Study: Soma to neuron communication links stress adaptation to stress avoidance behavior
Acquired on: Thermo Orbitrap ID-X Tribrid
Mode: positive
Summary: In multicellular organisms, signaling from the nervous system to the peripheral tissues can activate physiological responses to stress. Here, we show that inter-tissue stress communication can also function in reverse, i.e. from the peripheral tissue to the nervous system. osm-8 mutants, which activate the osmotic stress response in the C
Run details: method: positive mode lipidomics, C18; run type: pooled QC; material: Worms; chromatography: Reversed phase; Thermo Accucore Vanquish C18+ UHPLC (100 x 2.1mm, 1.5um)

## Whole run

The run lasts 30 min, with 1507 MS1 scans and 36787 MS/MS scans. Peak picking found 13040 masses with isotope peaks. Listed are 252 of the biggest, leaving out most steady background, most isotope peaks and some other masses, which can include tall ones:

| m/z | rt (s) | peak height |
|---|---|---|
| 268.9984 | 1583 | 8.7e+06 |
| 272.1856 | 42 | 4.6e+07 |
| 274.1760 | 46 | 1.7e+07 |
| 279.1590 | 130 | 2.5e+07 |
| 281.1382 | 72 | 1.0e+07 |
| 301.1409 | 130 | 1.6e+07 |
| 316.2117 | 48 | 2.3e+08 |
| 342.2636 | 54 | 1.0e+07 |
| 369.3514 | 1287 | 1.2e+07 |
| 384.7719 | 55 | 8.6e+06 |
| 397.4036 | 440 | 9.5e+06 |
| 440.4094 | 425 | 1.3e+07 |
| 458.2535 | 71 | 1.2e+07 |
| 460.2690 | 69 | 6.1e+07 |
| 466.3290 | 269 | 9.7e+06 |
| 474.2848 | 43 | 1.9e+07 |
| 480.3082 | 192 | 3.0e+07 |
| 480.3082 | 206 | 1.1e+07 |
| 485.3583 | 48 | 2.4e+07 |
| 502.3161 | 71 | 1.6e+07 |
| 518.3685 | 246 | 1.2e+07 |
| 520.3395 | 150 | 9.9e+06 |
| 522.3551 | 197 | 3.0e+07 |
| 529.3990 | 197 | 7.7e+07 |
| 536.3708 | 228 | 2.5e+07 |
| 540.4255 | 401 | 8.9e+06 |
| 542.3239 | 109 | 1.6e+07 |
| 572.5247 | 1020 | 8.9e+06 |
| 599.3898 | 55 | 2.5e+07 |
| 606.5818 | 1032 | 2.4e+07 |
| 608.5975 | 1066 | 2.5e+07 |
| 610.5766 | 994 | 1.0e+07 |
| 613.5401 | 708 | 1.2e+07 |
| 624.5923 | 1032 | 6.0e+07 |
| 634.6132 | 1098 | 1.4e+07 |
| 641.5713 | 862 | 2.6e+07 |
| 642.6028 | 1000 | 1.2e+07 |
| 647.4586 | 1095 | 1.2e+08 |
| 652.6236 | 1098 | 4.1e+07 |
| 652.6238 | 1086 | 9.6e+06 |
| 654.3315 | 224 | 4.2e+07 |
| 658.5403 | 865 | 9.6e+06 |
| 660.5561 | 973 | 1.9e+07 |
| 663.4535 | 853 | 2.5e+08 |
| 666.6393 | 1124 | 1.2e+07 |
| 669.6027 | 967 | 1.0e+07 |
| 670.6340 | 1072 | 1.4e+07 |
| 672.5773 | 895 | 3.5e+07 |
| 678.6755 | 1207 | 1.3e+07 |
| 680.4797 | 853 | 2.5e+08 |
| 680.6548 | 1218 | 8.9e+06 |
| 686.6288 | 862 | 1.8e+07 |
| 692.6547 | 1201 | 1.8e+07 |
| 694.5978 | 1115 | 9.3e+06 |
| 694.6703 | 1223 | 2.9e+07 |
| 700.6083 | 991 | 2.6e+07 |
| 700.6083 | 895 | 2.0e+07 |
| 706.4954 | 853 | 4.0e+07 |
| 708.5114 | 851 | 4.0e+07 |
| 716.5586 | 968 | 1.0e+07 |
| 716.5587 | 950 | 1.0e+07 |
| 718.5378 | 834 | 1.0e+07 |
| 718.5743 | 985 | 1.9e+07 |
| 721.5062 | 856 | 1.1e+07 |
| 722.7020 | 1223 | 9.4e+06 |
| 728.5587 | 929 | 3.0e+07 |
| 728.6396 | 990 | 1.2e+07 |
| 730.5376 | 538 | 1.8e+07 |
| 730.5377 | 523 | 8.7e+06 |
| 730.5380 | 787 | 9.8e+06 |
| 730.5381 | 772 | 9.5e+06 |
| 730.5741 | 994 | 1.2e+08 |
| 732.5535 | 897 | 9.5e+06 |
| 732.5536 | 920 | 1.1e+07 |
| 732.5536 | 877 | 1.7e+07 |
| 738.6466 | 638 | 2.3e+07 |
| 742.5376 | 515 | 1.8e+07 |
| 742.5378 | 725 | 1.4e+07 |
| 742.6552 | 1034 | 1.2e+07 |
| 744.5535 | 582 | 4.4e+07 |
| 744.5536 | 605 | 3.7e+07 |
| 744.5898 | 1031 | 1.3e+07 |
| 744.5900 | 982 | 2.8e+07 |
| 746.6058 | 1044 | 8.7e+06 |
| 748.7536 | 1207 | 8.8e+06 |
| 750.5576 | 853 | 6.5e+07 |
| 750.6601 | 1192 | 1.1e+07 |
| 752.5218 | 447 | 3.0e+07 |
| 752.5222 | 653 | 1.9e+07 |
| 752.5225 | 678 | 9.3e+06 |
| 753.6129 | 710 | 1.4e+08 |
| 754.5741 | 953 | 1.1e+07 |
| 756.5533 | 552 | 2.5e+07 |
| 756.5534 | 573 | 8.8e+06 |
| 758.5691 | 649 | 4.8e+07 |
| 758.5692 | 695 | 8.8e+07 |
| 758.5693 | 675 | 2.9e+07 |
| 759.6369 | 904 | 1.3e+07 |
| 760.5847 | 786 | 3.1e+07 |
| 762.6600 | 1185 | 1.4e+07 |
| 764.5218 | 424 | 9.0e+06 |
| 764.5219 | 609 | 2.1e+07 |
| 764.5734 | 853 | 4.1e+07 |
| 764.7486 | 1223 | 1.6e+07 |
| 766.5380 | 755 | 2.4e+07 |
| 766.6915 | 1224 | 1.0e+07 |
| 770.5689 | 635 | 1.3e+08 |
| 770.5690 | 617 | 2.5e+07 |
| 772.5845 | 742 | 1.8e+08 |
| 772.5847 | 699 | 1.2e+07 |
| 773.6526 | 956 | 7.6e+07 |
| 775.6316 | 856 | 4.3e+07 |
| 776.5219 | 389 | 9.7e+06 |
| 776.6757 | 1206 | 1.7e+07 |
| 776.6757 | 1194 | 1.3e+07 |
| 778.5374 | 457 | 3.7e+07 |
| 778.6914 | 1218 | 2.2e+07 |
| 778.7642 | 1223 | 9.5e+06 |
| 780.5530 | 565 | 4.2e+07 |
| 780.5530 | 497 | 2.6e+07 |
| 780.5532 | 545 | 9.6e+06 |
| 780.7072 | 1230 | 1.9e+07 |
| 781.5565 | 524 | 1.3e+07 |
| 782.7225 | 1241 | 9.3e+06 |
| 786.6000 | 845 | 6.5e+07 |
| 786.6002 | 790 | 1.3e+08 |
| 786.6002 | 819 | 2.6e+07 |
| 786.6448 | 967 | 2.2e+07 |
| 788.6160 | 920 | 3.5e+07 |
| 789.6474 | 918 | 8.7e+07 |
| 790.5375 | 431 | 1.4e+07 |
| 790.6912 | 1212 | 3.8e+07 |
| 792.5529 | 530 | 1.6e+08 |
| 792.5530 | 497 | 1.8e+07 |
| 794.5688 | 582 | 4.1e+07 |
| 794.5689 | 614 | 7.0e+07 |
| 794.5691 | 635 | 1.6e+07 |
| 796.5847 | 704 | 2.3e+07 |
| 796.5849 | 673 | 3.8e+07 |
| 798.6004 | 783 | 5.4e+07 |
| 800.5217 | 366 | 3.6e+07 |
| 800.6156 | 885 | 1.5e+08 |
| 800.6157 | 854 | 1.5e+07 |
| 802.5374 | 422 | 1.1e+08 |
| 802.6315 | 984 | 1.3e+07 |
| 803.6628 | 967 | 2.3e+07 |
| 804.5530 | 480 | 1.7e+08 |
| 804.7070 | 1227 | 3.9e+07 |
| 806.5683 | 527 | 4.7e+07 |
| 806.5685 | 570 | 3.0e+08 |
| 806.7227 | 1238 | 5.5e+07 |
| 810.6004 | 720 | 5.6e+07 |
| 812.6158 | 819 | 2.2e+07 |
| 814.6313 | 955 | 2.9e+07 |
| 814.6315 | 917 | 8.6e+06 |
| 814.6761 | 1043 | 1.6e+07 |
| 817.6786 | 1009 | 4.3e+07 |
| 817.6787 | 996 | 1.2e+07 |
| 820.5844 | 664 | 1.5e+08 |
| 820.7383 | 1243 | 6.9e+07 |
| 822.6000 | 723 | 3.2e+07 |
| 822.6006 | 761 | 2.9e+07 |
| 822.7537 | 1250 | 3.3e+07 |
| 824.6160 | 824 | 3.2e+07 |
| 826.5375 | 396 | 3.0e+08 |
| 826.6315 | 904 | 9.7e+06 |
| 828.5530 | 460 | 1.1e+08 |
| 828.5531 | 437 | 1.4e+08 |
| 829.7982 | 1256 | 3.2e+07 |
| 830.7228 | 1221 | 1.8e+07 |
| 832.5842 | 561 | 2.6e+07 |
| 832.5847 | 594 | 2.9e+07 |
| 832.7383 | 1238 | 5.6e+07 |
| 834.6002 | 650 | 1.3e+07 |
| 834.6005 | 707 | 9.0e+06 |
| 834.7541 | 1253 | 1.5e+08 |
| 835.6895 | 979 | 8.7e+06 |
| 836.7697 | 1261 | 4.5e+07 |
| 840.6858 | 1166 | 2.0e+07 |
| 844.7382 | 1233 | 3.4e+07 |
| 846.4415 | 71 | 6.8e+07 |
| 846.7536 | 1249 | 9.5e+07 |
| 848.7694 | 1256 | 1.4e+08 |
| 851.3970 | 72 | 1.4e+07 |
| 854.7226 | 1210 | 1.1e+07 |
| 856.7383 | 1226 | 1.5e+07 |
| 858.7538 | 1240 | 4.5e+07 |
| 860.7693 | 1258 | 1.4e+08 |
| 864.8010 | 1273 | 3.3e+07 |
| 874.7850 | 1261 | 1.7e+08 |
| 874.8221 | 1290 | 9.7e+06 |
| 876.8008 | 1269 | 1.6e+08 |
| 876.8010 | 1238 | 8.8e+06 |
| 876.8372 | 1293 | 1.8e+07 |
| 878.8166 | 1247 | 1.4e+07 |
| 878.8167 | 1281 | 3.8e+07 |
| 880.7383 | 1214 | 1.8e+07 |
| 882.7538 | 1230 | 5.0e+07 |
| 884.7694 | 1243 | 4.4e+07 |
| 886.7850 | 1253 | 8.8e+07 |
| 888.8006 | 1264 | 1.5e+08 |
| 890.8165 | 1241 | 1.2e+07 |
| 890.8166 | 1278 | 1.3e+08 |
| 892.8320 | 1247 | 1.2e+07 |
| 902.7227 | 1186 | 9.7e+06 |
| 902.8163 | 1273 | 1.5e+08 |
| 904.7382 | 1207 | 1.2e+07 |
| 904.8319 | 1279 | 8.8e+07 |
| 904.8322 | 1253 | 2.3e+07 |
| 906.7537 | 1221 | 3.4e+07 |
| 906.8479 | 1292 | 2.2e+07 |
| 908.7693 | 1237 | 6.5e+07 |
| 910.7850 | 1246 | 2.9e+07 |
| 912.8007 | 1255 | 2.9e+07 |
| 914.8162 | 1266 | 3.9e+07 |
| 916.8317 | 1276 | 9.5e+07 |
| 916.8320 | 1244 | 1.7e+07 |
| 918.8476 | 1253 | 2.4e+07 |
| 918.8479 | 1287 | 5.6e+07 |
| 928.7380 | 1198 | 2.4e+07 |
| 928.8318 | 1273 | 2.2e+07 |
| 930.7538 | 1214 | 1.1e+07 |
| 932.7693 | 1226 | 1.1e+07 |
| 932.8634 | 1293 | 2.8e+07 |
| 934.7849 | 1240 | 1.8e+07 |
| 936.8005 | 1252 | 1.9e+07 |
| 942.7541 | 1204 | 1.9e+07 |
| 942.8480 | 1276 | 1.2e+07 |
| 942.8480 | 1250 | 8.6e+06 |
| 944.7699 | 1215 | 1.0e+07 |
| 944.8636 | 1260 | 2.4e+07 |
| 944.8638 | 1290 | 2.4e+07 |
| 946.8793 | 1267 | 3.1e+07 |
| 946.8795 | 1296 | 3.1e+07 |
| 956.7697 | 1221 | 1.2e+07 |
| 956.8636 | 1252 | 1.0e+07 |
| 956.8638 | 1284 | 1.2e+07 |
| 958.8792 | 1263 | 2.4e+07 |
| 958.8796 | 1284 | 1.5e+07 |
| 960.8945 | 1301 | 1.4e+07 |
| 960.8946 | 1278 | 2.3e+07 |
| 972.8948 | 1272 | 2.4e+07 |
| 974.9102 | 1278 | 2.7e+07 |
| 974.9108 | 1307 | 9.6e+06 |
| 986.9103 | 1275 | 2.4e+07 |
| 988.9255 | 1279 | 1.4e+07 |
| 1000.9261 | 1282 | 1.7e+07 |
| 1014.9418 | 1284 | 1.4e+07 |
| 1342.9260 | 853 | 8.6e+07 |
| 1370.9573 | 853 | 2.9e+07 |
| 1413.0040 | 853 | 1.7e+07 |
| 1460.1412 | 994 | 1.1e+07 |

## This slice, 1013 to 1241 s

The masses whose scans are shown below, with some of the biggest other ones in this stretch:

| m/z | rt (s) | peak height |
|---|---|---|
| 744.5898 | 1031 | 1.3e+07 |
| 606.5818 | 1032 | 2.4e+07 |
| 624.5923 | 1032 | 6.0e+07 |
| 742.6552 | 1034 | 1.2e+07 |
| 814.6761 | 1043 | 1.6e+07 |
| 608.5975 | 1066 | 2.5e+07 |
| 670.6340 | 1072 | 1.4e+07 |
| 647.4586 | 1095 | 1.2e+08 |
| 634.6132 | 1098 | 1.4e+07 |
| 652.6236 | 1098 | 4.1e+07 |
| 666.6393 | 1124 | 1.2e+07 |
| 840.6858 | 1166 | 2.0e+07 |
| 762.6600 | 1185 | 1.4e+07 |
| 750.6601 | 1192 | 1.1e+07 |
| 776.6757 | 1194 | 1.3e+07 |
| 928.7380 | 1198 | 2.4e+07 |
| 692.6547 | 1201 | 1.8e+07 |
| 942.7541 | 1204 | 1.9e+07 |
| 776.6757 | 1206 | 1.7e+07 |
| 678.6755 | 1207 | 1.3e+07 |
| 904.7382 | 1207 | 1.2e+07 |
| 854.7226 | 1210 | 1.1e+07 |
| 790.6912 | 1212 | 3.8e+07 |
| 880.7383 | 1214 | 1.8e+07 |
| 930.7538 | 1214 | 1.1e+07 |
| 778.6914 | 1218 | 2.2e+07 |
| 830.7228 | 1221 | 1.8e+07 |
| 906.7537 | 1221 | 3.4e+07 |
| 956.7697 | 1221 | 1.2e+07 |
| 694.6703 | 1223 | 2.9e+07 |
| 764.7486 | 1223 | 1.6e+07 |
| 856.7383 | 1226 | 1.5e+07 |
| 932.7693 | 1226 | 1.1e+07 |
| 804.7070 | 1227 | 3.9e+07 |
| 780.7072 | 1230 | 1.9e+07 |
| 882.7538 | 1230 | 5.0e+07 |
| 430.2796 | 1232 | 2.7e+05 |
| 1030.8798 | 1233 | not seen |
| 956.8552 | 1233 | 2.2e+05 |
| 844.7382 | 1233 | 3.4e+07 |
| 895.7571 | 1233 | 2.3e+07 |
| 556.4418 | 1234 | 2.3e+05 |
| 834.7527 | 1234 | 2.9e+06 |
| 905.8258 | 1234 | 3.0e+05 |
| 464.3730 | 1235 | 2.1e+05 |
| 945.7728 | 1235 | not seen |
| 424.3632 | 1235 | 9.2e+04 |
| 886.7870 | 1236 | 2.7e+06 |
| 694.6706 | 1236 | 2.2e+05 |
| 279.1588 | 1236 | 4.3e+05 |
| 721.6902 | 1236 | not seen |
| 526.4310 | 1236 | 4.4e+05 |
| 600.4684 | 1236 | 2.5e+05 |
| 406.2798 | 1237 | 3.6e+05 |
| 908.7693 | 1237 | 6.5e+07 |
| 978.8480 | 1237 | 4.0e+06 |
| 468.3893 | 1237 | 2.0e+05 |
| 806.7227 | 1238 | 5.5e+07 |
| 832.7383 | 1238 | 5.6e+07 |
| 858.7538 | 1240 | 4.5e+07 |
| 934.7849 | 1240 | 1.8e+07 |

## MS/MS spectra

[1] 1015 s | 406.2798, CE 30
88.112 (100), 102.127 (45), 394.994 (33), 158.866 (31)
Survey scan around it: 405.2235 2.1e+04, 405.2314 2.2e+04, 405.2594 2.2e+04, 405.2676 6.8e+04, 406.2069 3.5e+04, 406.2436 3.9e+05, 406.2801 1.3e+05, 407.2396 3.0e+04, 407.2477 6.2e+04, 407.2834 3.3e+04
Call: Ion formula probably C20H40NO7+. A better scan would help confirm this. The spectrum may be mixed.
Fragment ions:
- 88.112 C5H14N+
- 102.127 C6H16N+

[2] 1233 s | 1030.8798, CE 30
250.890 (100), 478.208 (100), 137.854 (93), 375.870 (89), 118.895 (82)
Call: Ion formula probably C67H116NO6+. Some main peaks are unassigned, so the spectrum may be mixed.

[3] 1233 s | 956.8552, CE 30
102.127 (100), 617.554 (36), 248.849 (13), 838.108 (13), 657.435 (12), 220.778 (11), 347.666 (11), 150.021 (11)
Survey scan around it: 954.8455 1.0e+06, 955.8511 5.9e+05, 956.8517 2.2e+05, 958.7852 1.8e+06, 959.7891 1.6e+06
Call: Ion formula probably C61H112NO6+. What was isolated is the M+2 isotope of that ion.

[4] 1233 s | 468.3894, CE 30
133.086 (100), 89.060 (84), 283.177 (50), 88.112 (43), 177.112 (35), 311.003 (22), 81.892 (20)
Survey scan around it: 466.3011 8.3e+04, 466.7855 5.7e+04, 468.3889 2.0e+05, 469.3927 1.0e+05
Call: Ion formula probably C24H54NO7+. Class: Organooxygen compounds.

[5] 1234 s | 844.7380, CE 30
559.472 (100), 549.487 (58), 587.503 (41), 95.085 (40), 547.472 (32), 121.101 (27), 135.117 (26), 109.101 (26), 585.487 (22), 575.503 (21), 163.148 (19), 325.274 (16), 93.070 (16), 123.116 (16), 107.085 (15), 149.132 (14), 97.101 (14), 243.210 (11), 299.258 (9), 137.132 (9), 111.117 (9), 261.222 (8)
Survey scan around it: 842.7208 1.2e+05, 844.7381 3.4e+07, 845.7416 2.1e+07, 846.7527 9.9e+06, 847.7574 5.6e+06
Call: Lipid: TG 50:4 (C53H94O6, [M+NH4]+). Sum composition; the individual chains are not resolved.
Fragment ions:
- 93.070 C7H9+
- 95.085 C7H11+
- 97.101 C7H13+
- 107.085 C8H11+
- 109.101 C8H13+
- 111.117 C8H15+
- 121.101 C9H13+
- 123.116 C9H15+
- 135.117 C10H15+
- 137.132 C10H17+
- 149.132 C11H17+
- 163.148 C12H19+
- 243.210 C18H27+
- 261.222 C18H29O+
- 299.258 C18H35O3+
- 325.274 C20H37O3+
- 547.472 C35H63O4+
- 549.487 C35H65O4+
- 559.472 C36H63O4+
- 575.503 C37H67O4+
- 585.487 C38H65O4+
- 587.503 C38H67O4+

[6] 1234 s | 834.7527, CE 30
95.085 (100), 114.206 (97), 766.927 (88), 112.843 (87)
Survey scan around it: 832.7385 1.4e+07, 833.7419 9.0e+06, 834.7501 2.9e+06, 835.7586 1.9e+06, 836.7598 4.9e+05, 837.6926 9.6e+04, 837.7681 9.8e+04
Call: Ion formula probably C52H100NO6+. A better scan would help confirm this. Some main peaks are unassigned, so the spectrum may be mixed.

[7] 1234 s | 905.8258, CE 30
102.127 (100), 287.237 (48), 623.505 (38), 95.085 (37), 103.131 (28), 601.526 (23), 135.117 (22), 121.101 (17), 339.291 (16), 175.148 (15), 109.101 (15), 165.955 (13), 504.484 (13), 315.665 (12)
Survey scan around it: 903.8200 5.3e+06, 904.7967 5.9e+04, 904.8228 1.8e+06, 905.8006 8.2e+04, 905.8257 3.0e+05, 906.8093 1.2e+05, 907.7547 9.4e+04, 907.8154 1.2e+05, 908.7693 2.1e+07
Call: Ion formula probably C56H109N2O6+. Another ion of the same compound would help confirm this.
Fragment ions:
- 95.085 C7H11+
- 102.127 C6H16N+
- 109.101 C8H13+
- 121.101 C9H13+
- 135.117 C10H15+
- 175.148 C13H19+
- 339.291 C24H37N+•

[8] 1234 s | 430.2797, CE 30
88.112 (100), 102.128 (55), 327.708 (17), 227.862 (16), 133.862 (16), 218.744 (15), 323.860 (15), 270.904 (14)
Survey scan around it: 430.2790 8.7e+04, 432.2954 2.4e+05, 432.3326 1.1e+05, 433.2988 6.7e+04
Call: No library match. Formula candidates: C22H40NO7+ 0.24. Small ions: 102.128 C6H16N+, 88.112 C5H14N+.

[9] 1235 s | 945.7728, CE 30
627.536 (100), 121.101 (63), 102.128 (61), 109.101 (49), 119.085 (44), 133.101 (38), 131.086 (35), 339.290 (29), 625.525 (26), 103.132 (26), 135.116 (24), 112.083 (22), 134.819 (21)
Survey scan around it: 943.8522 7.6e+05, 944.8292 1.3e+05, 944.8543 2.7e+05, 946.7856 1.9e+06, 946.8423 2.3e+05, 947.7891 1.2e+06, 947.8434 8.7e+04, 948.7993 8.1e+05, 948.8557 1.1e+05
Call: Ion formula C61H102NO6+; adduct and structure open. Class: Glycerolipids. What was isolated is the M+1 isotope of that ion.

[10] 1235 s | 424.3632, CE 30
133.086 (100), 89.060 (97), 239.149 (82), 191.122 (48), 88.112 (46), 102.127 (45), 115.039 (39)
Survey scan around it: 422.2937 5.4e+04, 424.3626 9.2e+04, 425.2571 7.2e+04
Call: Ion formula C22H50NO6+; adduct and structure open. Class: Organooxygen compounds.
Fragment ions:
- 115.039 C5H7O3+
- 239.149 C10H23O6+ (loss of C12H27N)

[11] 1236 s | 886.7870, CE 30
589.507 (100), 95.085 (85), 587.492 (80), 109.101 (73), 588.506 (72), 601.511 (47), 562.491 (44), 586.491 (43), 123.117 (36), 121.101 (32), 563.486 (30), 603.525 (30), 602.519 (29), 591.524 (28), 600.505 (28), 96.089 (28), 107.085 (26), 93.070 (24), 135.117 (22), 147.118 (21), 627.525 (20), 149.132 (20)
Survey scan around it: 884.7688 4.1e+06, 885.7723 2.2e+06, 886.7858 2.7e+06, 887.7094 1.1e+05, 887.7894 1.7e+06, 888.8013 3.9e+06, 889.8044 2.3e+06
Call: C56H104NO6+; most likely C56H100O6 as [M+NH4]+. No structure assigned.

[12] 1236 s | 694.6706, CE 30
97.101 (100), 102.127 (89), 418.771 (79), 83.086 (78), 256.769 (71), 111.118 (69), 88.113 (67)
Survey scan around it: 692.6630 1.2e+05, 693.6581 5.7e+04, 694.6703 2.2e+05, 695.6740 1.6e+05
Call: Ion formula probably C44H88NO4+. A better scan would help confirm this.
Fragment ions:
- 83.086 C6H11+
- 97.101 C7H13+

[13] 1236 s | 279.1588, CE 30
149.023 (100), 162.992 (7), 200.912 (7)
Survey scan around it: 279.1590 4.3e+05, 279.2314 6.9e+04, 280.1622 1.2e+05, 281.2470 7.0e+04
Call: Ion formula probably C16H23O4+. Class: Benzene and substituted derivatives.
Chance of each structure for C16H22O4 [M+H]+:
- Dibutyl phthalate, CCCCOC(=O)c1ccccc1C(=O)OCCCC (26%)
- Diisobutyl phthalate, CC(C)COC(=O)c1ccccc1C(=O)OCC(C)C (5%)
- Octyl hydrogen phthalate, CCCCCCCCOC(=O)c1ccccc1C(=O)O (4%)
- not listed (65%)
Fragment ions:
- 149.023 C8H5O3+ (loss of C8H18O)

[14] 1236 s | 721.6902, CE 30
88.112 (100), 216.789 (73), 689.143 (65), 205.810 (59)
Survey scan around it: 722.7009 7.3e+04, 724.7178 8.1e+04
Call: Ion formula probably C46H90NO4+. What was isolated is the M+1 isotope of that ion.

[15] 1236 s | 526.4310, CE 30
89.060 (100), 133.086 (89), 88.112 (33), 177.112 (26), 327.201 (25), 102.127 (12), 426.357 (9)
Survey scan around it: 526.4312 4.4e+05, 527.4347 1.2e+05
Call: Ion formula C27H60NO8+; adduct and structure open. Class: Organooxygen compounds.
Fragment ions:
- 327.201 C14H31O8+ (loss of C13H29N)
- 426.357 C25H48NO4+

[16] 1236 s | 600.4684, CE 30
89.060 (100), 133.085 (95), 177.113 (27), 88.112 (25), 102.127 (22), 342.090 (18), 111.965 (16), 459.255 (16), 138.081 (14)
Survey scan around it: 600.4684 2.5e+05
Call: Ion formula C30H66NO10+; adduct and structure open. Class: Organooxygen compounds.
Fragment ions:
- 89.060 C4H9O2+
- 133.085 C6H13O3+

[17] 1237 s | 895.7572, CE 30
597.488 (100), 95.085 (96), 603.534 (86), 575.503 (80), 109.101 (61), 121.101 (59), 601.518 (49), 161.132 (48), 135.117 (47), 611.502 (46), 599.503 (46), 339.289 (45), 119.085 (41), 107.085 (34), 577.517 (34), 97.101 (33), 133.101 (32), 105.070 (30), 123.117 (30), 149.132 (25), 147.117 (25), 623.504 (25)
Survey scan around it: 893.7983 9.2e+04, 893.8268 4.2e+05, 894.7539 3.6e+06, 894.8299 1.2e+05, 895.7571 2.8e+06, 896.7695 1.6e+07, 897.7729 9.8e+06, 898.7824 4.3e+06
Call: Ion formula probably C57H100NO6+.

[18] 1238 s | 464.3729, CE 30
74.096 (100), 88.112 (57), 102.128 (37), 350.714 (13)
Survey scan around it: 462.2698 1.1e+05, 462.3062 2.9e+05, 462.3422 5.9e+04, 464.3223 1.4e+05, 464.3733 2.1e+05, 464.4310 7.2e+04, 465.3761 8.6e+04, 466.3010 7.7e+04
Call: Ion formula C28H50NO4+; adduct and structure open.
Fragment ions:
- 74.096 C4H12N+
- 88.112 C5H14N+
- 102.128 C6H16N+

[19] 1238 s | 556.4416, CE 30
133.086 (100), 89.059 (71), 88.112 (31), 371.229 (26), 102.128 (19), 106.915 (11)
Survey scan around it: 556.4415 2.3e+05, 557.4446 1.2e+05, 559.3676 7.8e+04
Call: Ion formula C28H62NO9+; adduct and structure open. Class: Organooxygen compounds.
Fragment ions:
- 89.059 C4H9O2+
- 133.086 C6H13O3+

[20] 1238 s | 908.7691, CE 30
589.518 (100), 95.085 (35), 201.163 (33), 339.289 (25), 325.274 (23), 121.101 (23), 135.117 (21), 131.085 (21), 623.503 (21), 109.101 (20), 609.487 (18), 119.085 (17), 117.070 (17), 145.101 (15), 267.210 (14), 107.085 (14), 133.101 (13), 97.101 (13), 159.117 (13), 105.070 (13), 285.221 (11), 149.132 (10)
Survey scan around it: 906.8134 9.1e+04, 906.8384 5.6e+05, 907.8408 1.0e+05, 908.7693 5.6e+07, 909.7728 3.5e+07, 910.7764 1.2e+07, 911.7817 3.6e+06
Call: Lipid: TG 55:7 (C58H98O6, [M+NH4]+).
Fragment ions:
- 95.085 C7H11+
- 97.101 C7H13+
- 105.070 C8H9+
- 107.085 C8H11+
- 109.101 C8H13+
- 117.070 C9H9+
- 119.085 C9H11+
- 121.101 C9H13+
- 131.085 C10H11+
- 133.101 C10H13+
- 135.117 C10H15+
- 145.101 C11H13+
- 149.132 C11H17+
- 159.117 C12H15+
- 201.163 C15H21+
- 267.210 C20H27+
- 285.221 C20H29O+
- 325.274 C20H37O3+
- 339.289 C21H39O3+
- 589.518 C38H69O4+
- 609.487 C40H65O4+
- 623.503 C41H67O4+

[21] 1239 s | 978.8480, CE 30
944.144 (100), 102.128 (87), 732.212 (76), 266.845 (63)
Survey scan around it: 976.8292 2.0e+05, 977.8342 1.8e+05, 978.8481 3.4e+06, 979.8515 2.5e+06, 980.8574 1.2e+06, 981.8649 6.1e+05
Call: Ion formula probably C63H112NO6+. Some main peaks are unassigned, so the spectrum may be mixed.

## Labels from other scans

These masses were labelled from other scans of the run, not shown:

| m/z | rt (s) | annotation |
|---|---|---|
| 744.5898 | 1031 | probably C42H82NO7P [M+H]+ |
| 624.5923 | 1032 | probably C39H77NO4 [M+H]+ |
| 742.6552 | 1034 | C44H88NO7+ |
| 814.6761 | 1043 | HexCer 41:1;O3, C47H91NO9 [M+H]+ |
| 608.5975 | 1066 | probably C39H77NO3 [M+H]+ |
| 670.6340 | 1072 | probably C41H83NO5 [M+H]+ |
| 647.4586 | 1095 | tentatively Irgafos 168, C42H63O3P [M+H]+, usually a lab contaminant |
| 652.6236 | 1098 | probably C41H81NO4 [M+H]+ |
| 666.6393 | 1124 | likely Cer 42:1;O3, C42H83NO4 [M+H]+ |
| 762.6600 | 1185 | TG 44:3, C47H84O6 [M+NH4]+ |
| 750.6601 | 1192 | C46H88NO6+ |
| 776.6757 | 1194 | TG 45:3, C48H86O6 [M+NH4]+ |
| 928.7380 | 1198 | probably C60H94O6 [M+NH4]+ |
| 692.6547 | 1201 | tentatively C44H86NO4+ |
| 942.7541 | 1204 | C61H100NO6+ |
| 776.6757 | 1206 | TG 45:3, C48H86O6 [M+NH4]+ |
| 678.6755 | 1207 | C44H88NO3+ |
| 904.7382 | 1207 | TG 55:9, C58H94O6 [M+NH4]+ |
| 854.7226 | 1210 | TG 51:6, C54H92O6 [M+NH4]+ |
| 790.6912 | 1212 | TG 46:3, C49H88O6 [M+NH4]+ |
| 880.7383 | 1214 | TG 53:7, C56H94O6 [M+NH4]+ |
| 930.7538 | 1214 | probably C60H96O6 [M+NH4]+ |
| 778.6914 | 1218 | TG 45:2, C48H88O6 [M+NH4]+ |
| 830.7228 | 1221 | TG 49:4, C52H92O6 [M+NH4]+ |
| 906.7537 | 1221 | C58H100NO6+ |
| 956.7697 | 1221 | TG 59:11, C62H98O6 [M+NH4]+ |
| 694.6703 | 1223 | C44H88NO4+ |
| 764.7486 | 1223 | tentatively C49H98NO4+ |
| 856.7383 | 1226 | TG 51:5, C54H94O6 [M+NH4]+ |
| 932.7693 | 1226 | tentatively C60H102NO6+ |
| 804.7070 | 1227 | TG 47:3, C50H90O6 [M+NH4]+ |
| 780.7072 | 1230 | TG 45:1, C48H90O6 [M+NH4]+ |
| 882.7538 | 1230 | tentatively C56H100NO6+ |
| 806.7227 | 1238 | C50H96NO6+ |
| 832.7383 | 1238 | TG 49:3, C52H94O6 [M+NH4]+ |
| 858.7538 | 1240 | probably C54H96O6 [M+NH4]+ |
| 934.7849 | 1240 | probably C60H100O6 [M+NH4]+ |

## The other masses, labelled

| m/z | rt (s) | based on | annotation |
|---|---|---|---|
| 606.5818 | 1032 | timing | probably [M+H-H2O]+ of the molecule that gives 624.5923 (C39H77NO4) |
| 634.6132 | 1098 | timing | probably [M+H-H2O]+ of the molecule that gives 652.6236 (C41H81NO4) |
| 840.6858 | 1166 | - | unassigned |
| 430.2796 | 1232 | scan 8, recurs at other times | unassigned (perhaps background, or a peak's tail) |
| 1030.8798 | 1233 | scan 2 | tentatively C67H116NO6+ (the spectrum may be mixed) (not in the survey scan, so doubtful) |
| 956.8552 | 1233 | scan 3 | perhaps an isotope peak of C61H112NO6+ |
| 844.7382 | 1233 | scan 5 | TG 50:4, C53H94O6 [M+NH4]+ |
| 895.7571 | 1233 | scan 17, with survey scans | probably an isotope peak of 894.7537 |
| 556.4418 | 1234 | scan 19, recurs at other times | C28H62NO9+ (perhaps background, or a peak's tail) |
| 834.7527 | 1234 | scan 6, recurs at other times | tentatively C52H100NO6+ (the spectrum may be mixed) (perhaps background, or a peak's tail) |
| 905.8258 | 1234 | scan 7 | tentatively C56H109N2O6+ |
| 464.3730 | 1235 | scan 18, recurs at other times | C28H50NO4+ (perhaps background, or a peak's tail) |
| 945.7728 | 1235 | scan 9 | perhaps an isotope peak of C61H102NO6+ (not in the survey scan, so doubtful) |
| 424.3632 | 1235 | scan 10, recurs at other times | C22H50NO6+ (perhaps background, or a peak's tail) |
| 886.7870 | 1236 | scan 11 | probably C56H100O6 [M+NH4]+ |
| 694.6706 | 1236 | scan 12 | tentatively C44H88NO4+ |
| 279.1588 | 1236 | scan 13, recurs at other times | tentatively C16H23O4+ (perhaps background, or a peak's tail) |
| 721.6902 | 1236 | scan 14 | perhaps an isotope peak of C46H90NO4+ (not in the survey scan, so doubtful) |
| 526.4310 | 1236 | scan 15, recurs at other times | C27H60NO8+ (perhaps background, or a peak's tail) |
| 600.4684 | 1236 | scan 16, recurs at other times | C30H66NO10+ (perhaps background, or a peak's tail) |
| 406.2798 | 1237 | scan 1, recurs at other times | tentatively C20H40NO7+ (the spectrum may be mixed) (perhaps background, or a peak's tail) |
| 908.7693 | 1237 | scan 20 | TG 55:7, C58H98O6 [M+NH4]+ |
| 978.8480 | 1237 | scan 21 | tentatively C63H112NO6+ (the spectrum may be mixed) |
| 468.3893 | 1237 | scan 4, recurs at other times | tentatively C24H54NO7+ (perhaps background, or a peak's tail) |

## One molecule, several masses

- At 1032 s, 2 masses probably come from one molecule, C39H77NO4: 624.5923 [M+H]+ and 606.5818 [M+H-H2O]+.
- At 1098 s, 2 masses probably come from one molecule, C41H81NO4: 652.6236 [M+H]+ and 634.6132 [M+H-H2O]+.